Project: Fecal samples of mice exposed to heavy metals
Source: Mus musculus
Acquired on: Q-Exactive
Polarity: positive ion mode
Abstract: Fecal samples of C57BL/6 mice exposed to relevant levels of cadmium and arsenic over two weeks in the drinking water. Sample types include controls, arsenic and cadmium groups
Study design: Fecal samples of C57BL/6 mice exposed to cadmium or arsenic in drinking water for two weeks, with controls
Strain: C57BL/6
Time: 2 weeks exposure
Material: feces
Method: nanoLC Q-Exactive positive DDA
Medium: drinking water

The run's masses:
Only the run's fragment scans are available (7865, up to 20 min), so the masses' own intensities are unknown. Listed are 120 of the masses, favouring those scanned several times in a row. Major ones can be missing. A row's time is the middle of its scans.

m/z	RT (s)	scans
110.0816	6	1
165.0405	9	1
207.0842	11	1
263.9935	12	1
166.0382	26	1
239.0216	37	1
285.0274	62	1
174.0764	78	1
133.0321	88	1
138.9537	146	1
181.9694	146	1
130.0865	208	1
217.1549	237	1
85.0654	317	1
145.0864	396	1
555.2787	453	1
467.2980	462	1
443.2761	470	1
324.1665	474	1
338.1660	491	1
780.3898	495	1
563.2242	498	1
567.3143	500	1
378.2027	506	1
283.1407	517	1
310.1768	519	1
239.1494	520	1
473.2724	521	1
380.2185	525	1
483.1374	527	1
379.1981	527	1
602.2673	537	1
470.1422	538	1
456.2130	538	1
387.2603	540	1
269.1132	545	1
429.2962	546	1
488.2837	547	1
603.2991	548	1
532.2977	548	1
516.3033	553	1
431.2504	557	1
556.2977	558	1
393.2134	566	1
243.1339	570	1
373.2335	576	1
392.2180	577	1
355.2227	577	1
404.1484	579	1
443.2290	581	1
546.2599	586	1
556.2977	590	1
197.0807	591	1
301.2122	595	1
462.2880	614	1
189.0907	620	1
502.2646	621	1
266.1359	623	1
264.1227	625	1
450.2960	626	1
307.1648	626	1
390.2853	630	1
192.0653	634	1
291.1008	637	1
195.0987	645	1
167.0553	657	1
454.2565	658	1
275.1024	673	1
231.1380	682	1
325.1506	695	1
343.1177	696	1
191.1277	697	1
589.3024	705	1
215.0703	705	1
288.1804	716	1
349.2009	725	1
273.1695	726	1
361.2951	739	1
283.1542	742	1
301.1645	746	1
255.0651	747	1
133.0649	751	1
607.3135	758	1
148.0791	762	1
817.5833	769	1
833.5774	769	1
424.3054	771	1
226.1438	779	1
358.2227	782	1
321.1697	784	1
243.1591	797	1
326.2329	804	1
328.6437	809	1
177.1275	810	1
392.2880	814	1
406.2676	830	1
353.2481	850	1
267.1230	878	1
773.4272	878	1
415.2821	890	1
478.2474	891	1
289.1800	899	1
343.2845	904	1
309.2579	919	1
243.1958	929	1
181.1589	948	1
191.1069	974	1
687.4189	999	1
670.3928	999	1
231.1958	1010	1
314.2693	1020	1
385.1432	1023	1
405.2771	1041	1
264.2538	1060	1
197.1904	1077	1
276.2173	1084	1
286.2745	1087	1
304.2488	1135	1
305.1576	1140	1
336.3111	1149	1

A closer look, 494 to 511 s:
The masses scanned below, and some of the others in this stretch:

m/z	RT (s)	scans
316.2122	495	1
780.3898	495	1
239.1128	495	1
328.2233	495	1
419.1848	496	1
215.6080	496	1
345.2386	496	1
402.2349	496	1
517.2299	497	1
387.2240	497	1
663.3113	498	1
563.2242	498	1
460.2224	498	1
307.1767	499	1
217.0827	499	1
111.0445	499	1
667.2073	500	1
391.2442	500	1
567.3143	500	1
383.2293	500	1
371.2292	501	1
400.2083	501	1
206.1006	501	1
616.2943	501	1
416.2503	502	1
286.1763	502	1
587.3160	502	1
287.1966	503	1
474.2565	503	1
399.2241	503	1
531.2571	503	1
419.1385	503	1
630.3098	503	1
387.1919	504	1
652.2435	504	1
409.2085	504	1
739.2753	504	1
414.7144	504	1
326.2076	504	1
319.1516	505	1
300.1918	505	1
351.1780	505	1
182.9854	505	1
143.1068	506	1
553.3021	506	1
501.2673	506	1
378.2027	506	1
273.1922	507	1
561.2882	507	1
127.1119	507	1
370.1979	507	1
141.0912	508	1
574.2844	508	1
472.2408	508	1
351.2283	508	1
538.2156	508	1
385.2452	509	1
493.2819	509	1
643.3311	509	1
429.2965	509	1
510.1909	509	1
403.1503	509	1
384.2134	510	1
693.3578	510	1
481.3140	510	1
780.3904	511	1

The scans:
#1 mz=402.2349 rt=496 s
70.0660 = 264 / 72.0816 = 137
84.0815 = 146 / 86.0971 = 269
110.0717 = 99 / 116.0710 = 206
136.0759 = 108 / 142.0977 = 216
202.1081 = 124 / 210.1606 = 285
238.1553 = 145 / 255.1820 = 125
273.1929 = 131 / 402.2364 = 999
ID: Ion C17H32N5O6+, likely [M+H]+ of C17H31N5O6; structure open. Estimated probability 0.93.
Assigned peaks: m/z 70.0660 C4H8N+ | m/z 72.0816 C4H10N+ | m/z 84.0815 C5H10N+ | m/z 86.0971 C5H12N+ | m/z 110.0717 C5H8N3+ | m/z 116.0710 C5H10NO2+ | m/z 136.0759 C8H10NO+ | m/z 142.0977 C6H12N3O+ | m/z 202.1081 C9H16NO4+ | m/z 210.1606 C11H20N3O+ | m/z 238.1553 C12H20N3O2+ | m/z 255.1820 C12H23N4O2+ | m/z 273.1929 C12H25N4O3+ | m/z 402.2364 C17H32N5O6+ (precursor)

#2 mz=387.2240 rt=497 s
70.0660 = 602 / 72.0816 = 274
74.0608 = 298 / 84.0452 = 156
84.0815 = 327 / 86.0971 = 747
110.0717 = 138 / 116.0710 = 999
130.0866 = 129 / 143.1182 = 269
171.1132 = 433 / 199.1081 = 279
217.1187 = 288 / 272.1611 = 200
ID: Ion C17H31N4O6+, likely [M+H]+ of C17H30N4O6; structure open. Estimated probability 0.93.
Assigned peaks: m/z 70.0660 C4H8N+ | m/z 72.0816 C4H10N+ | m/z 74.0608 C3H8NO+ | m/z 84.0452 C4H6NO+ | m/z 84.0815 C5H10N+ | m/z 86.0971 C5H12N+ | m/z 110.0717 C5H8N3+ | m/z 116.0710 C5H10NO2+ | m/z 130.0866 C6H12NO2+ | m/z 143.1182 C7H15N2O+ | m/z 171.1132 C8H15N2O2+ | m/z 199.1081 C9H15N2O3+ | m/z 217.1187 C9H17N2O4+ | m/z 272.1611 C12H22N3O4+

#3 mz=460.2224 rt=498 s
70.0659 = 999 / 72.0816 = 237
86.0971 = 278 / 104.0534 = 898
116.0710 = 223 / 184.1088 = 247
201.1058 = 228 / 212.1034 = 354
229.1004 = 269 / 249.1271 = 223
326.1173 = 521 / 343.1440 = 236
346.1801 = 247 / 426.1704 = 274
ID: Ion C19H34N5O6S+, likely [M+H]+ of C19H33N5O6S; structure open. Estimated probability 0.99.
Assigned peaks: m/z 70.0659 C4H8N+ | m/z 72.0816 C4H10N+ | m/z 86.0971 C5H12N+ | m/z 104.0534 C4H10NS+ | m/z 116.0710 C5H10NO2+ | m/z 184.1088 C8H14N3O2+ | m/z 201.1058 C9H17N2OS+ | m/z 212.1034 C9H14N3O3+ | m/z 326.1173 C14H20N3O4S+ | m/z 343.1440 C14H23N4O4S+ | m/z 346.1801 C15H28N3O4S+
Structure candidates for C19H33N5O6S [M+H]+, most likely first: CSCCC(NC(=O)C1CCCN1C(=O)C(N)CC(N)=O)C(=O)NC(C(=O)O)C(C)C (in silico), p=0.12 | none of these, p=0.88

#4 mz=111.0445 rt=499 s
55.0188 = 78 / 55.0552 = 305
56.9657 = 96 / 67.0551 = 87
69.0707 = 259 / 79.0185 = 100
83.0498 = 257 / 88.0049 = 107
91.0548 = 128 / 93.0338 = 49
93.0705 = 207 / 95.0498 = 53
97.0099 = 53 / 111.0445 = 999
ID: Ion C6H7O2+, likely [M+H]+ of C6H6O2; structure open.

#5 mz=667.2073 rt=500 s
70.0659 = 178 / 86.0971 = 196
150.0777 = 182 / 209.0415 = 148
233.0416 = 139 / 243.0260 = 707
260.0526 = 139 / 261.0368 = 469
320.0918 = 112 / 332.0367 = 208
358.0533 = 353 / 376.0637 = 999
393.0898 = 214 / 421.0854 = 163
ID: By mass alone: 86.0971 C5H12N+, 70.0659 C4H8N+. Formula: undetermined. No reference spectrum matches.

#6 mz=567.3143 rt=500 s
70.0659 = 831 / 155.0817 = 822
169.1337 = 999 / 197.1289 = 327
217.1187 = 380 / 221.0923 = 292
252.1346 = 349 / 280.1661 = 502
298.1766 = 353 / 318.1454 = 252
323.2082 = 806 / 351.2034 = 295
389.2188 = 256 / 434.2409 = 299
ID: Ion C26H43N6O8+, likely [M+H]+ of C26H42N6O8; structure open. Estimated probability 0.99. Class: Polypeptides.
Assigned peaks: m/z 70.0659 C4H8N+ | m/z 155.0817 C7H11N2O2+ | m/z 169.1337 C9H17N2O+ | m/z 197.1289 C10H17N2O2+ | m/z 217.1187 C9H17N2O4+ | m/z 221.0923 C11H13N2O3+ | m/z 252.1346 C12H18N3O3+ | m/z 280.1661 C14H22N3O3+ | m/z 298.1766 C14H24N3O4+ | m/z 318.1454 C16H20N3O4+ | m/z 434.2409 C21H32N5O5+
Structure candidates for C26H42N6O8 [M+H]+, most likely first: CC(C)C(NC(=O)C1CCCN1C(=O)CNC(=O)C1CCCN1)C(=O)NC(C(=O)N1CCCC1C(=O)O)C(C)O (in silico), p=0.21 | none of these, p=0.79

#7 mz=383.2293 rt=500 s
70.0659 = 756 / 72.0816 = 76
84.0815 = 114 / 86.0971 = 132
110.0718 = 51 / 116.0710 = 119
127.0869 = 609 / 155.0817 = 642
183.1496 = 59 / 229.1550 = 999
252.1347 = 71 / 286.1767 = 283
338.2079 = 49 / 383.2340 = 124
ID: Ion C18H31N4O5+, likely [M+H]+ of C18H30N4O5; structure open. Estimated probability 0.94. Class: Polypeptides.
Assigned peaks: m/z 70.0659 C4H8N+ | m/z 72.0816 C4H10N+ | m/z 84.0815 C5H10N+ | m/z 86.0971 C5H12N+ | m/z 110.0718 C5H8N3+ | m/z 116.0710 C5H10NO2+ | m/z 127.0869 C6H11N2O+ | m/z 155.0817 C7H11N2O2+ | m/z 183.1496 C10H19N2O+ | m/z 229.1550 C11H21N2O3+ | m/z 252.1347 C12H18N3O3+ | m/z 286.1767 C13H24N3O4+ loss of C5H7NO | m/z 338.2079 C17H28N3O4+ loss of CH3NO | m/z 383.2340 C18H31N4O5+ (precursor)
Structure candidates for C18H30N4O5 [M+H]+, most likely first: CC(C)CC(NC(=O)C1CCCN1C(=O)C1CCCN1C(=O)CN)C(=O)O (in silico), p=0.10 | CCC(C)C(NC(=O)C1CCCN1C(=O)C1CCCN1C(=O)CN)C(=O)O (in silico), p=0.06 | none of these, p=0.84

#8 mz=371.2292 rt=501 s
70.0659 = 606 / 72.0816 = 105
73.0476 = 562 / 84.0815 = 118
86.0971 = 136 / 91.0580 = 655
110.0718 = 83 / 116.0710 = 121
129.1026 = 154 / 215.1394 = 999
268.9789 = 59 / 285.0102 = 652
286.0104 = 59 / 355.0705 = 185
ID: Ion C17H31N4O5+, likely [M+H]+ of C17H30N4O5; structure open. Estimated probability 0.99.
Assigned peaks: m/z 70.0659 C4H8N+ | m/z 72.0816 C4H10N+ | m/z 84.0815 C5H10N+ | m/z 86.0971 C5H12N+ | m/z 110.0718 C5H8N3+ | m/z 116.0710 C5H10NO2+ | m/z 129.1026 C6H13N2O+ | m/z 215.1394 C10H19N2O3+

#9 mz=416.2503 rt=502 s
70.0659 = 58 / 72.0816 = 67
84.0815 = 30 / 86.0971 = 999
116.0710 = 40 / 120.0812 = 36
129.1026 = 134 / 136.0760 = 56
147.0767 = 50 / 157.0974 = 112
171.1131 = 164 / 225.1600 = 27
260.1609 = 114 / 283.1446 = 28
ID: Ion C18H34N5O6+, likely [M+H]+ of C18H33N5O6; structure open. Estimated probability 0.99. Class: Polypeptides.
Assigned peaks: m/z 70.0659 C4H8N+ | m/z 72.0816 C4H10N+ | m/z 86.0971 C5H12N+ | m/z 116.0710 C5H10NO2+ | m/z 129.1026 C6H13N2O+ | m/z 136.0760 C8H10NO+ | m/z 147.0767 C5H11N2O3+ | m/z 157.0974 C7H13N2O2+ | m/z 171.1131 C8H15N2O2+ | m/z 260.1609 C11H22N3O4+

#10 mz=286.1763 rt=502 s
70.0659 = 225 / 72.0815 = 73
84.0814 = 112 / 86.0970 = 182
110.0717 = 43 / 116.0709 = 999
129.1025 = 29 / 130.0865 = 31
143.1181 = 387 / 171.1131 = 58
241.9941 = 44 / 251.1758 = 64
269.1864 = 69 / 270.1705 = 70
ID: Ion C13H24N3O4+, likely [M+H]+ of C13H23N3O4; structure open. Estimated probability 0.96. Class: Carboxylic acids and derivatives.
Assigned peaks: m/z 70.0659 C4H8N+ | m/z 72.0815 C4H10N+ | m/z 84.0814 C5H10N+ | m/z 86.0970 C5H12N+ | m/z 110.0717 C5H8N3+ | m/z 116.0709 C5H10NO2+ | m/z 143.1181 C7H15N2O+ | m/z 171.1131 C8H15N2O2+
Structure candidates for C13H23N3O4 [M+H]+, most likely first: Ala-Val-Pro, CC(N)C(=O)NC(C(=O)N1CCCC1C(=O)O)C(C)C, p=0.51 | Val-Ala-Pro, CC(NC(=O)C(N)C(C)C)C(=O)N1CCCC1C(=O)O, p=0.04 | CC(C)CC(N)C(=O)NCC(=O)N1CCCC1C(=O)O, p=0.04 | none of these, p=0.41

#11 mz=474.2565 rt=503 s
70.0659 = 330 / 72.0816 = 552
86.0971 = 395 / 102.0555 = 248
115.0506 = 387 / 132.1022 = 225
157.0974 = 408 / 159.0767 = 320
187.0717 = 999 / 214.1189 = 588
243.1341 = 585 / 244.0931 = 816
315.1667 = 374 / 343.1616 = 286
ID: Ion C20H36N5O8+, likely [M+H]+ of C20H35N5O8; structure open. Estimated probability 0.97. Class: Polypeptides.
Assigned peaks: m/z 70.0659 C4H8N+ | m/z 72.0816 C4H10N+ | m/z 86.0971 C5H12N+ | m/z 102.0555 C4H8NO2+ | m/z 115.0506 C4H7N2O2+ | m/z 132.1022 C6H14NO2+ | m/z 157.0974 C7H13N2O2+ | m/z 159.0767 C6H11N2O3+ | m/z 187.0717 C7H11N2O4+ | m/z 214.1189 C9H16N3O3+ | m/z 243.1341 C11H19N2O4+ | m/z 244.0931 C9H14N3O5+ | m/z 315.1667 C13H23N4O5+ | m/z 343.1616 C14H23N4O6+

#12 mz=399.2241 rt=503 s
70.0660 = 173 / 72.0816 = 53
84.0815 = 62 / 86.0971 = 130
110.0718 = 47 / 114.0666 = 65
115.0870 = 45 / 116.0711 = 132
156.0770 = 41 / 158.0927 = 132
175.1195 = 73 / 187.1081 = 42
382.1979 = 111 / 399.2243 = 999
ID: Ion C18H31N4O6+, likely [M+H]+ of C18H30N4O6; structure open. Estimated probability 0.78.
Assigned peaks: m/z 70.0660 C4H8N+ | m/z 72.0816 C4H10N+ | m/z 84.0815 C5H10N+ | m/z 86.0971 C5H12N+ | m/z 110.0718 C5H8N3+ | m/z 114.0666 C4H8N3O+ | m/z 115.0870 C5H11N2O+ | m/z 116.0711 C5H10NO2+ | m/z 156.0770 C6H10N3O2+ | m/z 158.0927 C6H12N3O2+ | m/z 175.1195 C6H15N4O2+ | m/z 187.1081 C8H15N2O3+ | m/z 382.1979 C18H28N3O6+ loss of NH3 | m/z 399.2243 C18H31N4O6+ (precursor)

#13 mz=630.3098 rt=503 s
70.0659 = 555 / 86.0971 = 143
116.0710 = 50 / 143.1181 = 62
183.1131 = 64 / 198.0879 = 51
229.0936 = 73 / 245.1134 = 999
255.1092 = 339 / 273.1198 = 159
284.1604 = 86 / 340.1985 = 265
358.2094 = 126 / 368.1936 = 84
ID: Ion C26H44N7O11+, likely [M+H]+ of C26H43N7O11; structure open. Estimated probability 0.98. Class: Polypeptides.
Assigned peaks: m/z 70.0659 C4H8N+ | m/z 86.0971 C5H12N+ | m/z 116.0710 C5H10NO2+ | m/z 143.1181 C7H15N2O+ | m/z 183.1131 C9H15N2O2+ | m/z 198.0879 C8H12N3O3+ | m/z 245.1134 C10H17N2O5+

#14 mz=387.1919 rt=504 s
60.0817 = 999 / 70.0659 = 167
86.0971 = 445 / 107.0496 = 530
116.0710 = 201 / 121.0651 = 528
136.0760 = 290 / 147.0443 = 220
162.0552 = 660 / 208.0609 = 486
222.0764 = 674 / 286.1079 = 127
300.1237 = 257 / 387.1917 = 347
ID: Ion C21H27N2O5+, likely [M]+ of C21H27N2O5; structure open. Estimated probability 0.93. Class: Carboxylic acids and derivatives.
Assigned peaks: m/z 60.0817 C3H10N+ | m/z 70.0659 C4H8N+ | m/z 86.0971 C5H12N+ | m/z 107.0496 C7H7O+ | m/z 116.0710 C5H10NO2+ | m/z 121.0651 C8H9O+ | m/z 136.0760 C8H10NO+ | m/z 147.0443 C9H7O2+ | m/z 162.0552 C9H8NO2+ | m/z 208.0609 C10H10NO4+ | m/z 222.0764 C11H12NO4+ | m/z 286.1079 C16H16NO4+ | m/z 300.1237 C17H18NO4+ loss of C4H9NO | m/z 387.1917 C21H27N2O5+ (precursor)
Structure candidates for C21H27N2O5 [M]+, most likely first: C[N+](C)(C)C(Cc1ccc(O)cc1)C(=O)NC(Cc1ccc(O)cc1)C(=O)O (in silico), p=0.22 | none of these, p=0.78

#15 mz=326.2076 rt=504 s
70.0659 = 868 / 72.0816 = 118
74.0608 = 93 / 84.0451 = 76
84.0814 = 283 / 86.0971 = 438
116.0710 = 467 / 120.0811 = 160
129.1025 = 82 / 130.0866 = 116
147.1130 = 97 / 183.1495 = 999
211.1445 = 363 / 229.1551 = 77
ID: Ion C16H28N3O4+, likely [M+H]+ of C16H27N3O4; structure open. Estimated probability 0.93.
Assigned peaks: m/z 70.0659 C4H8N+ | m/z 72.0816 C4H10N+ | m/z 74.0608 C3H8NO+ | m/z 84.0451 C4H6NO+ | m/z 84.0814 C5H10N+ | m/z 86.0971 C5H12N+ | m/z 116.0710 C5H10NO2+ | m/z 120.0811 C8H10N+ | m/z 129.1025 C6H13N2O+ | m/z 130.0866 C6H12NO2+ | m/z 147.1130 C6H15N2O2+ | m/z 183.1495 C10H19N2O+ | m/z 211.1445 C11H19N2O2+ | m/z 229.1551 C11H21N2O3+ loss of C5H7NO
Structure candidates for C16H27N3O4 [M+H]+, most likely first: Pro-Ile-Pro, CCC(C)C(NC(=O)C1CCCN1)C(=O)N1CCCC1C(=O)O, p=0.21 | Pro-Leu-Pro, CC(C)CC(NC(=O)C1CCCN1)C(=O)N1CCCC1C(=O)O, p=0.07 | Ile-Pro-Pro, CCC(C)C(N)C(=O)N1CCCC1C(=O)N1CCCC1C(=O)O, p=0.04 | none of these, p=0.68

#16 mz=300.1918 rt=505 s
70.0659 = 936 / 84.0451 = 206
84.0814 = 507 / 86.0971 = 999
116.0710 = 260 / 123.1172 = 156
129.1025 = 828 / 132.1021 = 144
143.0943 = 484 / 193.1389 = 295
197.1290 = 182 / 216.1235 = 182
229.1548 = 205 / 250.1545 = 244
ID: Ion C14H26N3O4+, likely [M+H]+ of C14H25N3O4; structure open. Estimated probability 0.94.
Assigned peaks: m/z 70.0659 C4H8N+ | m/z 84.0451 C4H6NO+ | m/z 84.0814 C5H10N+ | m/z 86.0971 C5H12N+ | m/z 116.0710 C5H10NO2+ | m/z 123.1172 C9H15+ | m/z 129.1025 C6H13N2O+ | m/z 132.1021 C6H14NO2+ | m/z 197.1290 C10H17N2O2+ | m/z 216.1235 C10H18NO4+ loss of C4H8N2 | m/z 229.1548 C11H21N2O3+ loss of C3H5NO

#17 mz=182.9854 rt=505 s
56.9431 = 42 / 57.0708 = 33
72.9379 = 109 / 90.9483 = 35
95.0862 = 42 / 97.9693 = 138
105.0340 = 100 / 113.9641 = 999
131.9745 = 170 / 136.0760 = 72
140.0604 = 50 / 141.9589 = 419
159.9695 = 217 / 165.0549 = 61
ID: Reads as inorganic or metal-containing ion. Estimated probability 0.80.

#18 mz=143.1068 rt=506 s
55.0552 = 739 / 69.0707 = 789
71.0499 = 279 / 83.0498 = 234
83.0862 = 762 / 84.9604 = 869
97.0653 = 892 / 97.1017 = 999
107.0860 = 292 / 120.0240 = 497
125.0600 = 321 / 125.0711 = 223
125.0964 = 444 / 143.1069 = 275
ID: Ion C8H15O2+, likely [M+H]+ of C8H14O2; structure open. Estimated probability 0.83.
Assigned peaks: m/z 55.0552 C4H7+ loss of C4H8O2 | m/z 69.0707 C5H9+ loss of C3H6O2 | m/z 71.0499 C4H7O+ loss of C4H8O | m/z 83.0498 C5H7O+ loss of C3H8O | m/z 83.0862 C6H11+ loss of C2H4O2 | m/z 97.0653 C6H9O+ loss of C2H6O | m/z 97.1017 C7H13+ loss of CH2O2 | m/z 107.0860 C8H11+ loss of 2 H2O | m/z 125.0964 C8H13O+ loss of H2O | m/z 143.1069 C8H15O2+ (precursor)

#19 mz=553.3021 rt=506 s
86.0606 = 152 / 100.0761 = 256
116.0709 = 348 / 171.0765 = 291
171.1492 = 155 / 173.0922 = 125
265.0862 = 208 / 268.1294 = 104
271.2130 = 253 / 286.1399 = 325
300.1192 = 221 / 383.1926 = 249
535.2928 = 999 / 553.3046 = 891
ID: Neutral losses: H2O to 535.2928. By mass alone: 173.0922 C7H13N2O3+, 171.0765 C7H11N2O3+, 116.0709 C5H10NO2+, 100.0761 C5H10NO+, 86.0606 C4H8NO+. Candidate ion formulas, none certain: C30H41N4O6+, score 0.40. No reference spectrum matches.

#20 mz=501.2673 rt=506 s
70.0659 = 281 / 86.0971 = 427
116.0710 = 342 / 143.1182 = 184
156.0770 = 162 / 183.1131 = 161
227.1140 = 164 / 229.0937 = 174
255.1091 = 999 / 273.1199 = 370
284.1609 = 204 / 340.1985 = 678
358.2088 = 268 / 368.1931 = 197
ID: Ion C21H37N6O8+, likely [M+H]+ of C21H36N6O8; structure open. Estimated probability 0.94. Class: Polypeptides.
Assigned peaks: m/z 70.0659 C4H8N+ | m/z 86.0971 C5H12N+ | m/z 116.0710 C5H10NO2+ | m/z 143.1182 C7H15N2O+ | m/z 156.0770 C6H10N3O2+ | m/z 183.1131 C9H15N2O2+ | m/z 273.1199 C10H17N4O5+ | m/z 284.1609 C13H22N3O4+ | m/z 358.2088 C15H28N5O5+ | m/z 368.1931 C16H26N5O5+

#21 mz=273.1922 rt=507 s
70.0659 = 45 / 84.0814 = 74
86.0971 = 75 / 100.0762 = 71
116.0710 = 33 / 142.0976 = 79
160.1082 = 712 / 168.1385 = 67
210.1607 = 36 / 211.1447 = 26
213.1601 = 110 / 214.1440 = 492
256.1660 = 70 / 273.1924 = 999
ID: Ion C12H25N4O3+, likely [M+H]+ of C12H24N4O3; structure open. Estimated probability 0.96. Class: Carboxylic acids and derivatives.
Assigned peaks: m/z 70.0659 C4H8N+ | m/z 84.0814 C5H10N+ | m/z 86.0971 C5H12N+ | m/z 100.0762 C5H10NO+ | m/z 116.0710 C5H10NO2+ | m/z 142.0976 C6H12N3O+ | m/z 160.1082 C6H14N3O2+ | m/z 168.1385 C10H18NO+ | m/z 210.1607 C11H20N3O+ loss of CH5NO2 | m/z 213.1601 C11H21N2O2+ loss of CH4N2O | m/z 214.1440 C11H20NO3+ loss of CH5N3 | m/z 256.1660 C12H22N3O3+ loss of NH3 | m/z 273.1924 C12H25N4O3+ (precursor)
Structure candidates for C12H24N4O3 [M+H]+, most likely first: CCC(C)C(NC(=O)CCCCNC(=N)N)C(=O)O (in silico), p=0.18 | CC(C)CC(NC(=O)CCCCNC(=N)N)C(=O)O (in silico), p=0.04 | none of these, p=0.78

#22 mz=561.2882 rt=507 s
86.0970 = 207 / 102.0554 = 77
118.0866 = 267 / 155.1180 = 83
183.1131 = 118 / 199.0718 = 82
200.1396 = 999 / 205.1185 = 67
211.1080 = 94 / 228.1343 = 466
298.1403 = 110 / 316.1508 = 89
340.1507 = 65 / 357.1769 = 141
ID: By mass alone: 118.0866 C5H12NO2+, 102.0554 C4H8NO2+, 86.0970 C5H12N+. Formula: undetermined. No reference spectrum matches.

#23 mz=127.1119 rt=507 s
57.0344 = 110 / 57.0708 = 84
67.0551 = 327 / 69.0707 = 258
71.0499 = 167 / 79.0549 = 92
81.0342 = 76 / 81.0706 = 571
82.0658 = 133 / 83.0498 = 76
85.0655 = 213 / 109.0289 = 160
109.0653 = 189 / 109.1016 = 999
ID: Ion C8H15O+, likely [M+H]+ of C8H14O; structure open. Estimated probability 0.87.
Assigned peaks: m/z 57.0344 C3H5O+ loss of C5H10 | m/z 57.0708 C4H9+ loss of C4H6O | m/z 67.0551 C5H7+ loss of C3H8O | m/z 69.0707 C5H9+ loss of C3H6O | m/z 71.0499 C4H7O+ loss of C4H8 | m/z 79.0549 C6H7+ | m/z 81.0706 C6H9+ loss of C2H6O | m/z 83.0498 C5H7O+ loss of C3H8 | m/z 85.0655 C5H9O+ loss of C3H6 | m/z 109.1016 C8H13+ loss of H2O

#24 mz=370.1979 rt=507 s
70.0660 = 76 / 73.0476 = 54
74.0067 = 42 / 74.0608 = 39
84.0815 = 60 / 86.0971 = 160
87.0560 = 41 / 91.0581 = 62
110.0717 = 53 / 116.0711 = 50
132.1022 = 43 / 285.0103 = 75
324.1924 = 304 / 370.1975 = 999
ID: Ion formula probably C17H28N3O6+. Another ion of the same compound would help confirm this. Estimated probability 0.57.
Assigned peaks: m/z 70.0660 C4H8N+ | m/z 74.0608 C3H8NO+ | m/z 84.0815 C5H10N+ | m/z 86.0971 C5H12N+ | m/z 87.0560 C3H7N2O+ | m/z 110.0717 C5H8N3+ | m/z 116.0711 C5H10NO2+ | m/z 132.1022 C6H14NO2+ | m/z 324.1924 C16H26N3O4+ loss of CH2O2 | m/z 370.1975 C17H28N3O6+ (precursor)

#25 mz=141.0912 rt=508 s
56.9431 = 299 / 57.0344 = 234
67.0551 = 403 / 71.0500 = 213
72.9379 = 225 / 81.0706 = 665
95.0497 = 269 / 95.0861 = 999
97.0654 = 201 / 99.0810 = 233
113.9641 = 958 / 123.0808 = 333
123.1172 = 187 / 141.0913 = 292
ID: Ion C8H13O2+, likely [M+H]+ of C8H12O2; structure open. Estimated probability 0.86.
Assigned peaks: m/z 57.0344 C3H5O+ loss of C5H8O | m/z 67.0551 C5H7+ loss of C3H6O2 | m/z 71.0500 C4H7O+ loss of C4H6O | m/z 81.0706 C6H9+ loss of C2H4O2 | m/z 95.0497 C6H7O+ loss of C2H6O | m/z 95.0861 C7H11+ loss of CH2O2 | m/z 97.0654 C6H9O+ loss of C2H4O | m/z 99.0810 C6H11O+ loss of C2H2O | m/z 123.0808 C8H11O+ loss of H2O | m/z 141.0913 C8H13O2+ (precursor)

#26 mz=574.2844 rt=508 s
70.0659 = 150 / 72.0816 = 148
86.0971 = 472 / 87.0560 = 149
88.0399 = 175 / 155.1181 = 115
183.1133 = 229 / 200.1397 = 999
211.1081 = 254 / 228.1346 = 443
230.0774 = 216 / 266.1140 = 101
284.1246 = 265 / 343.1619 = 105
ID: Ion C23H40N7O10+, likely [M+H]+ of C23H39N7O10; structure open. Estimated probability 0.94. Class: Carboxylic acids and derivatives.
Assigned peaks: m/z 70.0659 C4H8N+ | m/z 72.0816 C4H10N+ | m/z 86.0971 C5H12N+ | m/z 87.0560 C3H7N2O+ | m/z 88.0399 C3H6NO2+ | m/z 155.1181 C8H15N2O+ | m/z 183.1133 C9H15N2O2+ | m/z 200.1397 C9H18N3O2+ | m/z 211.1081 C10H15N2O3+ | m/z 228.1346 C10H18N3O3+ | m/z 230.0774 C8H12N3O5+ | m/z 266.1140 C12H16N3O4+ | m/z 284.1246 C12H18N3O5+

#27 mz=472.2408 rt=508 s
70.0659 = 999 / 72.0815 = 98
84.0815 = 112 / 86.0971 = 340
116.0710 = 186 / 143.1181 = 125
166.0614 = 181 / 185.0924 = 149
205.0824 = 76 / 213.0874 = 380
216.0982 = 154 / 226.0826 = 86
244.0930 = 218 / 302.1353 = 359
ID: Ion C20H34N5O8+, likely [M+H]+ of C20H33N5O8; structure open. Estimated probability 0.98. Class: Polypeptides.
Assigned peaks: m/z 70.0659 C4H8N+ | m/z 72.0815 C4H10N+ | m/z 84.0815 C5H10N+ | m/z 86.0971 C5H12N+ | m/z 116.0710 C5H10NO2+ | m/z 143.1181 C7H15N2O+ | m/z 166.0614 C7H8N3O2+ | m/z 185.0924 C8H13N2O3+ | m/z 205.0824 C7H13N2O5+ | m/z 213.0874 C9H13N2O4+ | m/z 216.0982 C8H14N3O4+ | m/z 226.0826 C9H12N3O4+ | m/z 244.0930 C9H14N3O5+ | m/z 302.1353 C12H20N3O6+

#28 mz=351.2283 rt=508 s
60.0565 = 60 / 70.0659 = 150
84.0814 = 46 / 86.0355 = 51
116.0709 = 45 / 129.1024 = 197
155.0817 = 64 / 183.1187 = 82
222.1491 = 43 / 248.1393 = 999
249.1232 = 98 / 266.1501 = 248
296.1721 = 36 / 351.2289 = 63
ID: Ion formula probably C19H31N2O4+. This scan alone may not settle the call.

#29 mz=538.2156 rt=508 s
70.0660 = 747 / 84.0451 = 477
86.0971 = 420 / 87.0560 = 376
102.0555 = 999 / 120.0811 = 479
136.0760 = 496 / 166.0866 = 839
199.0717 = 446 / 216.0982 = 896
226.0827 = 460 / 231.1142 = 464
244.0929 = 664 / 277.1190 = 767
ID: Ion C23H32N5O10+, likely [M+H]+ of C23H31N5O10; structure open. Estimated probability 0.99. Class: Polypeptides.
Assigned peaks: m/z 70.0660 C4H8N+ | m/z 84.0451 C4H6NO+ | m/z 86.0971 C5H12N+ | m/z 87.0560 C3H7N2O+ | m/z 102.0555 C4H8NO2+ | m/z 120.0811 C8H10N+ | m/z 136.0760 C8H10NO+ | m/z 166.0866 C9H12NO2+ | m/z 199.0717 C8H11N2O4+ | m/z 216.0982 C8H14N3O4+ | m/z 226.0827 C9H12N3O4+ | m/z 231.1142 C13H15N2O2+ | m/z 244.0929 C9H14N3O5+ | m/z 277.1190 C14H17N2O4+
Structure candidates for C23H31N5O10 [M+H]+, most likely first: NC(=O)CC(N)C(=O)NC(CCC(=O)O)C(=O)NC(CCC(=O)O)C(=O)NC(Cc1ccccc1)C(=O)O (in silico), p=0.12 | none of these, p=0.88

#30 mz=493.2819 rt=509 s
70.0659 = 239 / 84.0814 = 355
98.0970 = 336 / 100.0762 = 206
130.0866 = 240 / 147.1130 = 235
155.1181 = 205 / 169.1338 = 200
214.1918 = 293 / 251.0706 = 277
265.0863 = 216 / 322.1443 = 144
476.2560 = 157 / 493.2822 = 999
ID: [M+H]+ of C28H36N4O4; a weak lead is O=C1C2c3cc(ccc3OC2c2ccc(O)cc2)C2CC(O)=NCCCN1CCCCNCCCN2 or something close to it. Estimated probability 0.51.
Assigned peaks: m/z 70.0659 C4H8N+ | m/z 84.0814 C5H10N+ | m/z 98.0970 C6H12N+ | m/z 100.0762 C5H10NO+ | m/z 130.0866 C6H12NO2+ | m/z 147.1130 C6H15N2O2+ | m/z 155.1181 C8H15N2O+ | m/z 169.1338 C9H17N2O+ | m/z 214.1918 C11H24N3O+ | m/z 251.0706 C16H11O3+ | m/z 265.0863 C17H13O3+ | m/z 322.1443 C20H20NO3+ | m/z 476.2560 C28H34N3O4+ loss of NH3 | m/z 493.2822 C28H37N4O4+ (precursor)
Structure candidates for C28H36N4O4 [M+H]+, most likely first: O=C1C2c3cc(ccc3OC2c2ccc(O)cc2)C2CC(O)=NCCCN1CCCCNCCCN2, p=0.33 | O=C1CC2NCCCNCCCCN(CCCN1)C(=O)C=Cc1ccc(O)c(c1)Oc1ccc2cc1, p=0.13 | O=C1CC2NCCCNCCCCN(CCCN1)C(=O)C1c3c(cccc32)OC1c1ccc(O)cc1, p=0.05 | none of these, p=0.49

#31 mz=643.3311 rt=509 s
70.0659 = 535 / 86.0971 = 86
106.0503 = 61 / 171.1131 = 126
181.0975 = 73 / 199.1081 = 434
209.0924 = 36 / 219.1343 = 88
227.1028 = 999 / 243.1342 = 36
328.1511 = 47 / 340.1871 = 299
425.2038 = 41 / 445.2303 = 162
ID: Ion C28H47N6O11+, likely [M+H]+ of C28H46N6O11; structure open. Estimated probability 0.99. Class: Polypeptides.
Assigned peaks: m/z 70.0659 C4H8N+ | m/z 86.0971 C5H12N+ | m/z 106.0503 C3H8NO3+ | m/z 171.1131 C8H15N2O2+ | m/z 181.0975 C9H13N2O2+ | m/z 199.1081 C9H15N2O3+ | m/z 219.1343 C9H19N2O4+ | m/z 227.1028 C10H15N2O4+ | m/z 328.1511 C14H22N3O6+ | m/z 340.1871 C16H26N3O5+ | m/z 445.2303 C19H33N4O8+

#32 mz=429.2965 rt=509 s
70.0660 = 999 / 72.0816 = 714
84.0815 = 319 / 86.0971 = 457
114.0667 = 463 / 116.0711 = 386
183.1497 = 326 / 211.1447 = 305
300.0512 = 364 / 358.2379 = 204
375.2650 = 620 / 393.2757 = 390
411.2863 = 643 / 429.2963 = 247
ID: Ion C22H41N2O6+, likely [M+H]+ of C22H40N2O6; structure open. Estimated probability 0.78.
Assigned peaks: m/z 70.0660 C4H8N+ | m/z 72.0816 C4H10N+ | m/z 84.0815 C5H10N+ | m/z 86.0971 C5H12N+ | m/z 116.0711 C5H10NO2+ | m/z 183.1497 C10H19N2O+ | m/z 211.1447 C11H19N2O2+ | m/z 358.2379 C22H32NO3+ | m/z 375.2650 C22H35N2O3+ loss of 3 H2O | m/z 393.2757 C22H37N2O4+ loss of 2 H2O | m/z 411.2863 C22H39N2O5+ loss of H2O | m/z 429.2963 C22H41N2O6+ (precursor)

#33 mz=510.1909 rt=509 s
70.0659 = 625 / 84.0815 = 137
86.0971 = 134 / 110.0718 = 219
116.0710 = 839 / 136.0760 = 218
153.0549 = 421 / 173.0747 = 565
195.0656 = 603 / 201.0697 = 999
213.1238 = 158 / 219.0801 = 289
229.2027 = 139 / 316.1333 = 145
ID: Ion formula probably C22H29N4O10+. The selected precursor is its M+1 isotope peak. Estimated probability 0.72.

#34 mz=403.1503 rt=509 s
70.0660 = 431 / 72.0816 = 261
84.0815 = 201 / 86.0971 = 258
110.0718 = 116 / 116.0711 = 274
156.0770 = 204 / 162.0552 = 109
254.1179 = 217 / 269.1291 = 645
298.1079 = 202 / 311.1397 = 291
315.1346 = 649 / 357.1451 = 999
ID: Ion C20H23N2O7+, likely [M+H]+ of C20H22N2O7; structure open. Estimated probability 0.94. Class: Carboxylic acids and derivatives.
Assigned peaks: m/z 70.0660 C4H8N+ | m/z 72.0816 C4H10N+ | m/z 84.0815 C5H10N+ | m/z 86.0971 C5H12N+ | m/z 116.0711 C5H10NO2+ | m/z 162.0552 C9H8NO2+ | m/z 254.1179 C16H16NO2+ | m/z 269.1291 C16H17N2O2+ | m/z 298.1079 C17H16NO4+ | m/z 311.1397 C18H19N2O3+ loss of C2H4O4 | m/z 315.1346 C17H19N2O4+ loss of C3H4O3 | m/z 357.1451 C19H21N2O5+ loss of CH2O2

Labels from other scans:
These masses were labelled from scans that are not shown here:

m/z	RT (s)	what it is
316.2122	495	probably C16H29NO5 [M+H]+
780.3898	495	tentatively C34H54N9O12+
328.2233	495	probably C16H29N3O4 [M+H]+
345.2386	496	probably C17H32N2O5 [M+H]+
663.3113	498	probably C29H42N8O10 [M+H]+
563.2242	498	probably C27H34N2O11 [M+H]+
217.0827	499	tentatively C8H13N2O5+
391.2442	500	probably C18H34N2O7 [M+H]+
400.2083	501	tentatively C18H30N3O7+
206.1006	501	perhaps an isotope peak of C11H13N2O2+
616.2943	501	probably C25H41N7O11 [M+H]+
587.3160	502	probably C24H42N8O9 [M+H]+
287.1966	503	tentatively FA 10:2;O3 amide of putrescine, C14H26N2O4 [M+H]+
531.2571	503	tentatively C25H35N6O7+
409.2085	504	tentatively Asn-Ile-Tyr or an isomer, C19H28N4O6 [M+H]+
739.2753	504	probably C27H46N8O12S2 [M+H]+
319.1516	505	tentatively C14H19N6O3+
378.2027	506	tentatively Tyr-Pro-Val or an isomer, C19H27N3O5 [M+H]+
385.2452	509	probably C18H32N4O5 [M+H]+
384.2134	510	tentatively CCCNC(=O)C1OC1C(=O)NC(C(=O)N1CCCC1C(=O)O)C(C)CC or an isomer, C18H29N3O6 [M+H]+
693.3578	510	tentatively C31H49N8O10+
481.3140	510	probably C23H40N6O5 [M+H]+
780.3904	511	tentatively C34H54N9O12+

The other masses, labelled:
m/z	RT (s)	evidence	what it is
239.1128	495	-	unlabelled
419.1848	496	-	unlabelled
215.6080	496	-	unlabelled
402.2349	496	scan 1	probably C17H31N5O6 [M+H]+
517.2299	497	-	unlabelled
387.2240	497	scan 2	probably C17H30N4O6 [M+H]+
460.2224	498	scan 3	probably C19H33N5O6S [M+H]+
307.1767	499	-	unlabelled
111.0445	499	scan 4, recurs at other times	probably C6H6O2 [M+H]+ (perhaps background, or a peak's tail)
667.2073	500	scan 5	unlabelled
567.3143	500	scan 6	probably C26H42N6O8 [M+H]+
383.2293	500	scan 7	probably C18H30N4O5 [M+H]+
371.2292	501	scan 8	probably C17H30N4O5 [M+H]+
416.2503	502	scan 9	probably C18H33N5O6 [M+H]+
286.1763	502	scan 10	probably C13H23N3O4 [M+H]+
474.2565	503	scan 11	probably C20H35N5O8 [M+H]+
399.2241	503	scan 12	probably C18H30N4O6 [M+H]+
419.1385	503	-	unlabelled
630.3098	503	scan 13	probably C26H43N7O11 [M+H]+
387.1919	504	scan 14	probably C21H27N2O5 [M]+
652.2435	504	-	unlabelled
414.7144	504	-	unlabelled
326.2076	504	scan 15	probably C16H27N3O4 [M+H]+
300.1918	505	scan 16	probably C14H25N3O4 [M+H]+
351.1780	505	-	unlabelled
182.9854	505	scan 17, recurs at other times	probably an inorganic or metal-containing ion (perhaps background, or a peak's tail)
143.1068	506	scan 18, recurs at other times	probably C8H14O2 [M+H]+ (perhaps background, or a peak's tail)
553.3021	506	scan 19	unlabelled
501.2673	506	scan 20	probably C21H36N6O8 [M+H]+
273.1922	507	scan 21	probably C12H24N4O3 [M+H]+
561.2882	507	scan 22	unlabelled
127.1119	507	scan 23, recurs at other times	probably C8H14O [M+H]+ (perhaps background, or a peak's tail)
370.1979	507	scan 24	tentatively C17H28N3O6+
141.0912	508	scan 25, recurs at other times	probably C8H12O2 [M+H]+ (perhaps background, or a peak's tail)
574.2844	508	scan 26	probably C23H39N7O10 [M+H]+
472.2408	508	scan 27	probably C20H33N5O8 [M+H]+
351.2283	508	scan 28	tentatively C19H31N2O4+
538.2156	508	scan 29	probably C23H31N5O10 [M+H]+
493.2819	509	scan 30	tentatively O=C1C2c3cc(ccc3OC2c2ccc(O)cc2)C2CC(O)=NCCCN1CCCCNCCCN2 or an isomer, C28H36N4O4 [M+H]+
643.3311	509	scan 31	probably C28H46N6O11 [M+H]+
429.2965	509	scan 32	probably C22H40N2O6 [M+H]+
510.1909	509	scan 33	perhaps an isotope peak of C22H29N4O10+
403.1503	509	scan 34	probably C20H22N2O7 [M+H]+